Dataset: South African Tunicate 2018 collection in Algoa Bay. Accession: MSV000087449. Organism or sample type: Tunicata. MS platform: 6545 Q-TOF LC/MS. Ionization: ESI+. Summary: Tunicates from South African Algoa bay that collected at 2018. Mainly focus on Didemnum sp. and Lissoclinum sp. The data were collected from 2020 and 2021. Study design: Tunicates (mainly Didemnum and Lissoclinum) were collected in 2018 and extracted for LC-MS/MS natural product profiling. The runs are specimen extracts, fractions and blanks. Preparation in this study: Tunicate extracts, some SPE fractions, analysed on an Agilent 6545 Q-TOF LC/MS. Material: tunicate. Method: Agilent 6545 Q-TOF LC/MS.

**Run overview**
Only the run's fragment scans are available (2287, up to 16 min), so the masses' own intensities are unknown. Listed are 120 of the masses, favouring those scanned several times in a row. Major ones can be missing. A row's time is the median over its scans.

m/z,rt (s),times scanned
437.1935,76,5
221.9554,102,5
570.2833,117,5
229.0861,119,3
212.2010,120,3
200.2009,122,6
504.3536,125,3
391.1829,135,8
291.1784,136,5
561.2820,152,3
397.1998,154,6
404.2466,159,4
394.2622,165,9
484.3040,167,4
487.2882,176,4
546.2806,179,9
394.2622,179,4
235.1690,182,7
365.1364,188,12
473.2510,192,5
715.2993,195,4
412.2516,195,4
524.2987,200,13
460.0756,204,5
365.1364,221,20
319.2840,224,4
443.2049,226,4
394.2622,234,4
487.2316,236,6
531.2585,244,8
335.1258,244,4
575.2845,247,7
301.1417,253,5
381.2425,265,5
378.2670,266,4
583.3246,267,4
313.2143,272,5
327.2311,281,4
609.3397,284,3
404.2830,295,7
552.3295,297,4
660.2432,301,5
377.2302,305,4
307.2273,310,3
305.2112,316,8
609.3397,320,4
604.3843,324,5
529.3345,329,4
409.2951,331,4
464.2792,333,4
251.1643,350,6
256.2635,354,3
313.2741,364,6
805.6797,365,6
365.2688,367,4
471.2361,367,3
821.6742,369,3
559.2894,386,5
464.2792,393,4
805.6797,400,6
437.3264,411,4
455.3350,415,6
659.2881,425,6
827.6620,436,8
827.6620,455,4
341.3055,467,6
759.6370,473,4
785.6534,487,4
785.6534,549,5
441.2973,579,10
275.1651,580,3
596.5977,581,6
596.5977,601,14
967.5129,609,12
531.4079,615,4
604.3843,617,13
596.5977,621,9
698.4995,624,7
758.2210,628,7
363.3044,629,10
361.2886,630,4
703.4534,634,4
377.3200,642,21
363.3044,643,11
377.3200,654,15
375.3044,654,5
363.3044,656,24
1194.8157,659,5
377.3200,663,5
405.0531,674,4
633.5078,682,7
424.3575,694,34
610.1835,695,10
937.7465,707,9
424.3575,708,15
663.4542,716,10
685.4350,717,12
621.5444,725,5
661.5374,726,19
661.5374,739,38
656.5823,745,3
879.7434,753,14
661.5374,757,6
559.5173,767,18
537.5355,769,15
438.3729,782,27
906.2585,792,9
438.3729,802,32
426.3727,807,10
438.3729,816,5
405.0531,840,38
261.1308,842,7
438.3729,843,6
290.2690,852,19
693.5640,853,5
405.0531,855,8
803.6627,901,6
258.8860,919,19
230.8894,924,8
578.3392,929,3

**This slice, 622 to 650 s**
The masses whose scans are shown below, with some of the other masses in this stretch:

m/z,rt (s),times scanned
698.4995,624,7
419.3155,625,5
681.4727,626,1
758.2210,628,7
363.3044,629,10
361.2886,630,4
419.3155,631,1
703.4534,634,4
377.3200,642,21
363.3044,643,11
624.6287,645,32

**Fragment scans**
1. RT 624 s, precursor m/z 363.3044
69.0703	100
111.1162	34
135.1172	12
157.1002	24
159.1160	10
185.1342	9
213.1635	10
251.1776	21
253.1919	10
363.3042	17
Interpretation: Composition C27H39+; not identified further. Likely class: Steroids and steroid derivatives.
Assigned peaks:
  69.0703 C5H9+
  111.1162 C8H15+
  135.1172 C10H15+
  157.1002 C12H13+
  159.1160 C12H15+
  213.1635 C16H21+
  363.3042 C27H39+ precursor

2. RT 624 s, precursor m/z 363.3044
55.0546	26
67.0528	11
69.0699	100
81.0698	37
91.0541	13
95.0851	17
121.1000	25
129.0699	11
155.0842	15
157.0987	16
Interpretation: Ion formula probably C27H39+.
Assigned peaks:
  55.0546 C4H7+
  69.0699 C5H9+
  81.0698 C6H9+
  91.0541 C7H7+
  95.0851 C7H11+
  129.0699 C10H9+

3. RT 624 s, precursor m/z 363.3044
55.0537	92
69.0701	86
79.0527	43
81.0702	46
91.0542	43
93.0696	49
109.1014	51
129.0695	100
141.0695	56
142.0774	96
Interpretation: Composition C27H39+; not identified further. Likely class: Steroids and steroid derivatives. A better scan would help confirm this.
Assigned peaks:
  55.0537 C4H7+
  69.0701 C5H9+
  81.0702 C6H9+
  91.0542 C7H7+
  93.0696 C7H9+
  109.1014 C8H13+
  129.0695 C10H9+
  141.0695 C11H9+
  142.0774 C11H10+•

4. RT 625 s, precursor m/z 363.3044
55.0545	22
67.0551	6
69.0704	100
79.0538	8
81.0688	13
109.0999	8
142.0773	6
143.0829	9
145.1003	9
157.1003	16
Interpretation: Ion formula probably C27H39+.
Assigned peaks:
  55.0545 C4H7+
  67.0551 C5H7+
  69.0704 C5H9+
  79.0538 C6H7+
  145.1003 C11H13+
  157.1003 C12H13+

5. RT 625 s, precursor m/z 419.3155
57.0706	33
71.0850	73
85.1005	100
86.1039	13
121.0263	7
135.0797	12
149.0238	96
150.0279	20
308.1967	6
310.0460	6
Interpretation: Formula C26H42O4 ([M+H]+), rings plus double bonds: 6. No structure assigned.
Assigned peaks:
  57.0706 C4H9+
  71.0850 C5H11+
  85.1005 C6H13+
  135.0797 C9H11O+
  149.0238 C8H5O3+

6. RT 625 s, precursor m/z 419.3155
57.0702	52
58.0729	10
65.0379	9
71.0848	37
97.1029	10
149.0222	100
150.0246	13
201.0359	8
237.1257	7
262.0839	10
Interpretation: Ion C26H43O4+, likely [M+H]+ of C26H42O4; structure open. Likely class: Benzene and substituted derivatives. A better scan would help confirm this.
Candidates for C26H42O4 [M+H]+, with the chance of each:
  Octyl decyl phthalate, CCCCCCCCCCOC(=O)c1ccccc1C(=O)OCCCCCCCC 0.13
  Dinonyl phthalate, CCCCCCCCCOC(=O)c1ccccc1C(=O)OCCCCCCCCC 0.08
  Diisononyl phthalate, CC(C)CCCCCCOC(=O)c1ccccc1C(=O)OCCCCCCC(C)C 0.06
  1-O-dodecyl 2-O-(4-methylpentyl) benzene-1,2-dicarboxylate, CCCCCCCCCCCCOC(=O)c1ccccc1C(=O)OCCCC(C)C 0.05
  2-O-dodecyl 1-O-hexyl benzene-1,2-dicarboxylate, CCCCCCCCCCCCOC(=O)c1ccccc1C(=O)OCCCCCC 0.03
  other 0.65
Assigned peaks:
  57.0702 C4H9+
  65.0379 C5H5+
  71.0848 C5H11+
  149.0222 C8H5O3+

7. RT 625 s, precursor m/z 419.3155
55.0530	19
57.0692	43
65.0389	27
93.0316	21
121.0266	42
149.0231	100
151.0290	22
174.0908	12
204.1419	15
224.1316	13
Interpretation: Ion C26H43O4+, likely [M+H]+ of C26H42O4; structure open. Likely class: Benzene and substituted derivatives. A better scan would help confirm this.
Candidates for C26H42O4 [M+H]+, with the chance of each:
  Octyl decyl phthalate, CCCCCCCCCCOC(=O)c1ccccc1C(=O)OCCCCCCCC 0.13
  Dinonyl phthalate, CCCCCCCCCOC(=O)c1ccccc1C(=O)OCCCCCCCCC 0.08
  Diisononyl phthalate, CC(C)CCCCCCOC(=O)c1ccccc1C(=O)OCCCCCCC(C)C 0.06
  1-O-dodecyl 2-O-(4-methylpentyl) benzene-1,2-dicarboxylate, CCCCCCCCCCCCOC(=O)c1ccccc1C(=O)OCCCC(C)C 0.05
  2-O-dodecyl 1-O-hexyl benzene-1,2-dicarboxylate, CCCCCCCCCCCCOC(=O)c1ccccc1C(=O)OCCCCCC 0.03
  other 0.65
Assigned peaks:
  57.0692 C4H9+
  65.0389 C5H5+
  149.0231 C8H5O3+

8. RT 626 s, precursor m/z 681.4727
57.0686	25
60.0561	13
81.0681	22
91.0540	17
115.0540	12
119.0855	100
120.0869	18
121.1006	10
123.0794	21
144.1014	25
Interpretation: Ion formula probably C42H65O7+. Another ion of the same compound would help confirm this.
Assigned peaks:
  91.0540 C7H7+
  115.0540 C9H7+
  119.0855 C9H11+
  121.1006 C9H13+
  123.0794 C8H11O+

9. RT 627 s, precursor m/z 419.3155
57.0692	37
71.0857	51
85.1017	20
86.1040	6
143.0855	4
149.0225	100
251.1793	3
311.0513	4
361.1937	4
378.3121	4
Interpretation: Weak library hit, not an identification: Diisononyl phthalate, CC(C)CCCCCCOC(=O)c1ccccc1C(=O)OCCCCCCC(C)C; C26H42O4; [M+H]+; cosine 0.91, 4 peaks. Tentative formulas, best first: C26H43O4+, score 0.89. The first would be C26H42O4 as [M+H]+. If C26H43O4+: assigned product ions: 149.0225 C8H5O3+, 85.1017 C6H13+, 71.0857 C5H11+, 57.0692 C4H9+.

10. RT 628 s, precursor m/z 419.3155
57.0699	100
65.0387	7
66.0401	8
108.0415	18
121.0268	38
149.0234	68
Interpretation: Ion C26H43O4+, likely [M+H]+ of C26H42O4; structure open. Likely class: Benzene and substituted derivatives.
Candidates for C26H42O4 [M+H]+, with the chance of each:
  Diisononyl phthalate, CC(C)CCCCCCOC(=O)c1ccccc1C(=O)OCCCCCCC(C)C 0.25
  Bis(3,5,5-trimethylhexyl) phthalate, CC(CCOC(=O)c1ccccc1C(=O)OCCC(C)CC(C)(C)C)CC(C)(C)C 0.09
  CC(C)CCCCCCCCOC(=O)c1ccccc1C(=O)OCCCCC(C)C 0.09
  CC(C)CCCCCCCOC(=O)c1ccccc1C(=O)OCCCCCC(C)C 0.07
  Octyl decyl phthalate, CCCCCCCCCCOC(=O)c1ccccc1C(=O)OCCCCCCCC 0.05
  other 0.45
Assigned peaks:
  57.0699 C4H9+
  65.0387 C5H5+
  149.0234 C8H5O3+

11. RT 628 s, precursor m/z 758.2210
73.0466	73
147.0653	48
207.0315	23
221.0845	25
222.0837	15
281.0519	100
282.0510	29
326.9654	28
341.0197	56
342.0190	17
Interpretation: Likely siloxane background ion.

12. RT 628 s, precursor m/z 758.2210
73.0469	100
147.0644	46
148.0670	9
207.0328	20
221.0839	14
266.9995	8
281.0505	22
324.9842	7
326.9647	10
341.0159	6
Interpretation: Likely siloxane background ion.

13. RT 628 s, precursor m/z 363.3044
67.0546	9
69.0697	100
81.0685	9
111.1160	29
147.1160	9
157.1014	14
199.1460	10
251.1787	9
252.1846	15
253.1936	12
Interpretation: Composition C27H39+; not identified further. Likely class: Steroids and steroid derivatives.
Assigned peaks:
  67.0546 C5H7+
  69.0697 C5H9+
  111.1160 C8H15+
  147.1160 C11H15+
  157.1014 C12H13+
  251.1787 C19H23+
  253.1936 C19H25+

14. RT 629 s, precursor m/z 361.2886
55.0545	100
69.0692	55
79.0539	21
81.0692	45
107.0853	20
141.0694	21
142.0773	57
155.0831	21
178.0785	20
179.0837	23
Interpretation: Ion formula probably C27H37+. A better scan would help confirm this.
Assigned peaks:
  55.0545 C4H7+
  69.0692 C5H9+
  79.0539 C6H7+
  81.0692 C6H9+
  107.0853 C8H11+
  141.0694 C11H9+
  142.0773 C11H10+•
  178.0785 C14H10+•

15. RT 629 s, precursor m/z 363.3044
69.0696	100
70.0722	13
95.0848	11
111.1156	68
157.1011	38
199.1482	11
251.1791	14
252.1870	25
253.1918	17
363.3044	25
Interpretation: Composition C27H39+; not identified further. Likely class: Steroids and steroid derivatives.
Assigned peaks:
  69.0696 C5H9+
  95.0848 C7H11+
  157.1011 C12H13+
  199.1482 C15H19+
  251.1791 C19H23+
  252.1870 C19H24+•
  363.3044 C27H39+ precursor

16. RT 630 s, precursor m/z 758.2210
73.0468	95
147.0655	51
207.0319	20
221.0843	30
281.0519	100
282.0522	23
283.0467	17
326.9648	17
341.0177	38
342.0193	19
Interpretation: Likely siloxane background ion.

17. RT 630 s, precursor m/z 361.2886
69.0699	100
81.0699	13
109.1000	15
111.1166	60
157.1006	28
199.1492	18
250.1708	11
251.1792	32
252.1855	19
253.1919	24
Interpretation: Ion formula probably C27H37+.
Assigned peaks:
  69.0699 C5H9+
  81.0699 C6H9+
  111.1166 C8H15+
  157.1006 C12H13+
  250.1708 C19H22+•
  251.1792 C19H23+

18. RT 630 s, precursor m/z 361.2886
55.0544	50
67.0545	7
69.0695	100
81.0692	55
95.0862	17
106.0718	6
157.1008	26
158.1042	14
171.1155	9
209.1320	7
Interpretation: Ion formula probably C27H37+. A better scan would help confirm this.
Assigned peaks:
  55.0544 C4H7+
  67.0545 C5H7+
  69.0695 C5H9+
  81.0692 C6H9+
  95.0862 C7H11+
  157.1008 C12H13+
  209.1320 C16H17+

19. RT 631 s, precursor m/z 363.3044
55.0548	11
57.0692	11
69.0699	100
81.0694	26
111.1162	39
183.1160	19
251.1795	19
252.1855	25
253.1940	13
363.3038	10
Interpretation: Composition C27H39+; not identified further. Likely class: Steroids and steroid derivatives.
Assigned peaks:
  55.0548 C4H7+
  57.0692 C4H9+
  69.0699 C5H9+
  81.0694 C6H9+
  111.1162 C8H15+
  183.1160 C14H15+
  251.1795 C19H23+
  253.1940 C19H25+
  363.3038 C27H39+ precursor

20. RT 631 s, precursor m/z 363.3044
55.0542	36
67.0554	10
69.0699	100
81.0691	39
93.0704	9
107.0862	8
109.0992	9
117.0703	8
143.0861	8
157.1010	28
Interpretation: Composition C27H39+; not identified further. Likely class: Steroids and steroid derivatives. A better scan would help confirm this.
Assigned peaks:
  55.0542 C4H7+
  69.0699 C5H9+
  81.0691 C6H9+
  93.0704 C7H9+
  107.0862 C8H11+
  117.0703 C9H9+
  143.0861 C11H11+
  157.1010 C12H13+

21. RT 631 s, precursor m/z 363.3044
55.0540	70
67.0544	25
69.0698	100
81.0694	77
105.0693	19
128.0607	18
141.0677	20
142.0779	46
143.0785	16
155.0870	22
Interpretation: Composition C27H39+; not identified further. Likely class: Steroids and steroid derivatives. A better scan would help confirm this.
Assigned peaks:
  55.0540 C4H7+
  67.0544 C5H7+
  69.0698 C5H9+
  81.0694 C6H9+
  105.0693 C8H9+
  142.0779 C11H10+•

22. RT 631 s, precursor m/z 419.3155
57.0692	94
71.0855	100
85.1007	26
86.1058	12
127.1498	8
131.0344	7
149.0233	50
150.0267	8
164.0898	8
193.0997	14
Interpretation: [M+H]+ of C26H42O4; a weak lead is Diisononyl phthalate, CC(C)CCCCCCOC(=O)c1ccccc1C(=O)OCCCCCCC(C)C or something close to it. Likely class: Benzene and substituted derivatives.
Candidates for C26H42O4 [M+H]+, with the chance of each:
  Diisononyl phthalate, CC(C)CCCCCCOC(=O)c1ccccc1C(=O)OCCCCCCC(C)C 0.30
  Bis(3,5,5-trimethylhexyl) phthalate, CC(CCOC(=O)c1ccccc1C(=O)OCCC(C)CC(C)(C)C)CC(C)(C)C 0.09
  CC(C)CCCCCCCOC(=O)c1ccccc1C(=O)OCCCCCC(C)C 0.06
  Dinonyl phthalate, CCCCCCCCCOC(=O)c1ccccc1C(=O)OCCCCCCCCC 0.03
  bis(2,6-dimethylheptyl) benzene-1,2-dicarboxylate, CC(C)CCCC(C)COC(=O)c1ccccc1C(=O)OCC(C)CCCC(C)C 0.03
  other 0.49
Assigned peaks:
  57.0692 C4H9+
  71.0855 C5H11+
  85.1007 C6H13+
  131.0344 C5H7O4+
  149.0233 C8H5O3+

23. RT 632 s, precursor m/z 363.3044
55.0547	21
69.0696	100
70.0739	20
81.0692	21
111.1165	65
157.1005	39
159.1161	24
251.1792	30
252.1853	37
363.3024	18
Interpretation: Composition C27H39+; not identified further. Likely class: Steroids and steroid derivatives.
Assigned peaks:
  55.0547 C4H7+
  69.0696 C5H9+
  81.0692 C6H9+
  111.1165 C8H15+
  157.1005 C12H13+
  159.1161 C12H15+
  251.1792 C19H23+
  363.3024 C27H39+ precursor

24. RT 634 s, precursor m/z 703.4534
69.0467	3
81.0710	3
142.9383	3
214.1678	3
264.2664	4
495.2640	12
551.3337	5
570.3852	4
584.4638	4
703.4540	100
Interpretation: Ion formula probably C42H64NaO7+. A better scan would help confirm this.

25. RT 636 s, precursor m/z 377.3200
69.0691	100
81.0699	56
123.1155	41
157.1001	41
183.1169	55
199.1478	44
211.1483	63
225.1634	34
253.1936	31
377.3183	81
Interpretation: Composition C28H41+; not identified further.
Assigned peaks:
  69.0691 C5H9+
  81.0699 C6H9+
  157.1001 C12H13+
  183.1169 C14H15+
  199.1478 C15H19+
  211.1483 C16H19+
  225.1634 C17H21+
  253.1936 C19H25+
  377.3183 C28H41+ precursor

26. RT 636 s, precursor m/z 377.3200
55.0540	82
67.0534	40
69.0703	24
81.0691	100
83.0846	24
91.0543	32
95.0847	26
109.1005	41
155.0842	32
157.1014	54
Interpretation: Ion formula probably C28H41+.
Assigned peaks:
  55.0540 C4H7+
  67.0534 C5H7+
  69.0703 C5H9+
  81.0691 C6H9+
  83.0846 C6H11+
  91.0543 C7H7+
  95.0847 C7H11+
  109.1005 C8H13+
  157.1014 C12H13+

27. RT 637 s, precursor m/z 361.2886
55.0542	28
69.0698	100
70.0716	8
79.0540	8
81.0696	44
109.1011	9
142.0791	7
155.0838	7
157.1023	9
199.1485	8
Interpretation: Ion formula probably C27H37+. A better scan would help confirm this.
Assigned peaks:
  55.0542 C4H7+
  69.0698 C5H9+
  79.0540 C6H7+
  81.0696 C6H9+
  109.1011 C8H13+
  199.1485 C15H19+

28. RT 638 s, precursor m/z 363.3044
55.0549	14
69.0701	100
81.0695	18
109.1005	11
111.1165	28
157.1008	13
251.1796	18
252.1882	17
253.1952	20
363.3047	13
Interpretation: Composition C27H39+; not identified further. Likely class: Steroids and steroid derivatives.
Assigned peaks:
  55.0549 C4H7+
  69.0701 C5H9+
  81.0695 C6H9+
  109.1005 C8H13+
  111.1165 C8H15+
  157.1008 C12H13+
  251.1796 C19H23+
  252.1882 C19H24+•
  253.1952 C19H25+
  363.3047 C27H39+ precursor

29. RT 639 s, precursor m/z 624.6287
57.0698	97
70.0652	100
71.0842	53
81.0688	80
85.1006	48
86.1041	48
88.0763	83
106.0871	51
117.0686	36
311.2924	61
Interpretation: Composition C40H82NO3+; not identified further. Likely class: Fatty Acyls.
Candidates for C40H81NO3 [M+H]+, with the chance of each:
  2-[2-hydroxyethyl(octadecyl)amino]ethyl octadecanoate, CCCCCCCCCCCCCCCCCCN(CCO)CCOC(=O)CCCCCCCCCCCCCCCCC 0.48
  other 0.52
Assigned peaks:
  57.0698 C4H9+
  70.0652 C4H8N+
  85.1006 C6H13+
  88.0763 C4H10NO+
  106.0871 C4H12NO2+

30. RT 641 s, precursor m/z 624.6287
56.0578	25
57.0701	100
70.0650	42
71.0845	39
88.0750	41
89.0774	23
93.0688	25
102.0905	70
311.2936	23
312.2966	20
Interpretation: Composition C40H82NO3+; not identified further. Likely class: Fatty Acyls.
Candidates for C40H81NO3 [M+H]+, with the chance of each:
  2-[2-hydroxyethyl(octadecyl)amino]ethyl octadecanoate, CCCCCCCCCCCCCCCCCCN(CCO)CCOC(=O)CCCCCCCCCCCCCCCCC 0.48
  other 0.52
Assigned peaks:
  57.0701 C4H9+
  70.0650 C4H8N+
  71.0845 C5H11+
  88.0750 C4H10NO+
  102.0905 C5H12NO+
  311.2936 C20H39O2+

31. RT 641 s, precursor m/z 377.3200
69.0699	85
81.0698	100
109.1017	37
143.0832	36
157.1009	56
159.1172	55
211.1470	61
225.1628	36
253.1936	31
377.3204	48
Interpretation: Composition C28H41+; not identified further.
Candidates for C28H44O2 [M+H-2H2O]+, with the chance of each:
  1alpha-hydroxyvitamin D2, C=C1C(=CC=C2CCCC3(C)C2CCC3C(C)C=CC(C)C(C)C)CC(O)CC1O 0.10
  5,6-Epoxyergosterol, CC(C)C(C)C=CC(C)C1CCC2C3=CC4OC45CC(O)CCC5(C)C3CCC21C 0.08
  CC(C)C(C)C1OC1C(C)C1CCC2C3=CC=C4CC(O)CCC4(C)C3CCC21C 0.04
  other 0.78
Assigned peaks:
  69.0699 C5H9+
  81.0698 C6H9+
  109.1017 C8H13+
  157.1009 C12H13+
  159.1172 C12H15+
  211.1470 C16H19+
  225.1628 C17H21+
  253.1936 C19H25+
  377.3204 C28H41+ precursor

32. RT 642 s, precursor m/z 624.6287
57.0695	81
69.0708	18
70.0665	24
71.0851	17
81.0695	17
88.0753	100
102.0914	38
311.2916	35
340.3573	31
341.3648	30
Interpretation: Composition C40H82NO3+; not identified further.
Candidates for C40H81NO3 [M+H]+, with the chance of each:
  2-[2-hydroxyethyl(octadecyl)amino]ethyl octadecanoate, CCCCCCCCCCCCCCCCCCN(CCO)CCOC(=O)CCCCCCCCCCCCCCCCC 0.48
  other 0.52
Assigned peaks:
  57.0695 C4H9+
  69.0708 C5H9+
  71.0851 C5H11+
  81.0695 C6H9+
  88.0753 C4H10NO+
  102.0914 C5H12NO+
  340.3573 C22H46NO+

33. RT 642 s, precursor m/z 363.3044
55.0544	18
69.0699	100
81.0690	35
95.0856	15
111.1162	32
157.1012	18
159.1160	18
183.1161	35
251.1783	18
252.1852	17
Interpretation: Composition C27H39+; not identified further. Likely class: Steroids and steroid derivatives.
Assigned peaks:
  55.0544 C4H7+
  69.0699 C5H9+
  81.0690 C6H9+
  95.0856 C7H11+
  111.1162 C8H15+
  157.1012 C12H13+
  159.1160 C12H15+
  183.1161 C14H15+
  251.1783 C19H23+

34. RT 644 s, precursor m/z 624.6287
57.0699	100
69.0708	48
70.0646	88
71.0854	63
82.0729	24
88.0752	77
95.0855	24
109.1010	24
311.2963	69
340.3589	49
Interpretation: Composition C40H82NO3+; not identified further. Likely class: Fatty Acyls.
Candidates for C40H81NO3 [M+H]+, with the chance of each:
  2-[2-hydroxyethyl(octadecyl)amino]ethyl octadecanoate, CCCCCCCCCCCCCCCCCCN(CCO)CCOC(=O)CCCCCCCCCCCCCCCCC 0.48
  other 0.52
Assigned peaks:
  57.0699 C4H9+
  69.0708 C5H9+
  70.0646 C4H8N+
  71.0854 C5H11+
  88.0752 C4H10NO+
  95.0855 C7H11+
  109.1010 C8H13+
  340.3589 C22H46NO+

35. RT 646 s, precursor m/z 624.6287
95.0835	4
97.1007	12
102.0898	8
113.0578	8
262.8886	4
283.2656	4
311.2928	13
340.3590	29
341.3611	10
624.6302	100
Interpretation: Composition C40H82NO3+; not identified further.
Assigned peaks:
  97.1007 C7H13+
  311.2928 C20H39O2+
  340.3590 C22H46NO+
  624.6302 C40H82NO3+ precursor

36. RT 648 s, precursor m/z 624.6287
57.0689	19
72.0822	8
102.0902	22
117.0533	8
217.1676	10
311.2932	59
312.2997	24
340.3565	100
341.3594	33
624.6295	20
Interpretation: Composition C40H82NO3+; not identified further. Likely class: Fatty Acyls. A better scan would help confirm this.
Candidates for C40H81NO3 [M+H]+, with the chance of each:
  2-[2-hydroxyethyl(octadecyl)amino]ethyl octadecanoate, CCCCCCCCCCCCCCCCCCN(CCO)CCOC(=O)CCCCCCCCCCCCCCCCC 0.21
  other 0.79
Assigned peaks:
  57.0689 C4H9+
  311.2932 C20H39O2+
  340.3565 C22H46NO+
  624.6295 C40H82NO3+ precursor

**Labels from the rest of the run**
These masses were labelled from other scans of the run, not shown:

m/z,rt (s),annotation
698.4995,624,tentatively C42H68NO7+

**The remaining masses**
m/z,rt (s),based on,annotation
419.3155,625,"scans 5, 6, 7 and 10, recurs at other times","probably C26H42O4 [M+H]+ (perhaps background, or a peak's tail)"
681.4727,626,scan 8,tentatively C42H65O7+
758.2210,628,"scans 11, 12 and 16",probably a siloxane background ion
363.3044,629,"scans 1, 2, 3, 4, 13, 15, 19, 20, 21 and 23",C27H39+
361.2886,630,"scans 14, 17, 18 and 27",tentatively C27H37+
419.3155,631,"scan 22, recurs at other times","tentatively Diisononyl phthalate or an isomer, C26H42O4 [M+H]+, usually a lab contaminant (perhaps background, or a peak's tail)"
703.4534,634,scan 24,tentatively C42H64NaO7+
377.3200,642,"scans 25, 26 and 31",C28H41+
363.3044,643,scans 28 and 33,C27H39+
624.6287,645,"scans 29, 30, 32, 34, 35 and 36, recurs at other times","C40H82NO3+ (perhaps background, or a peak's tail)"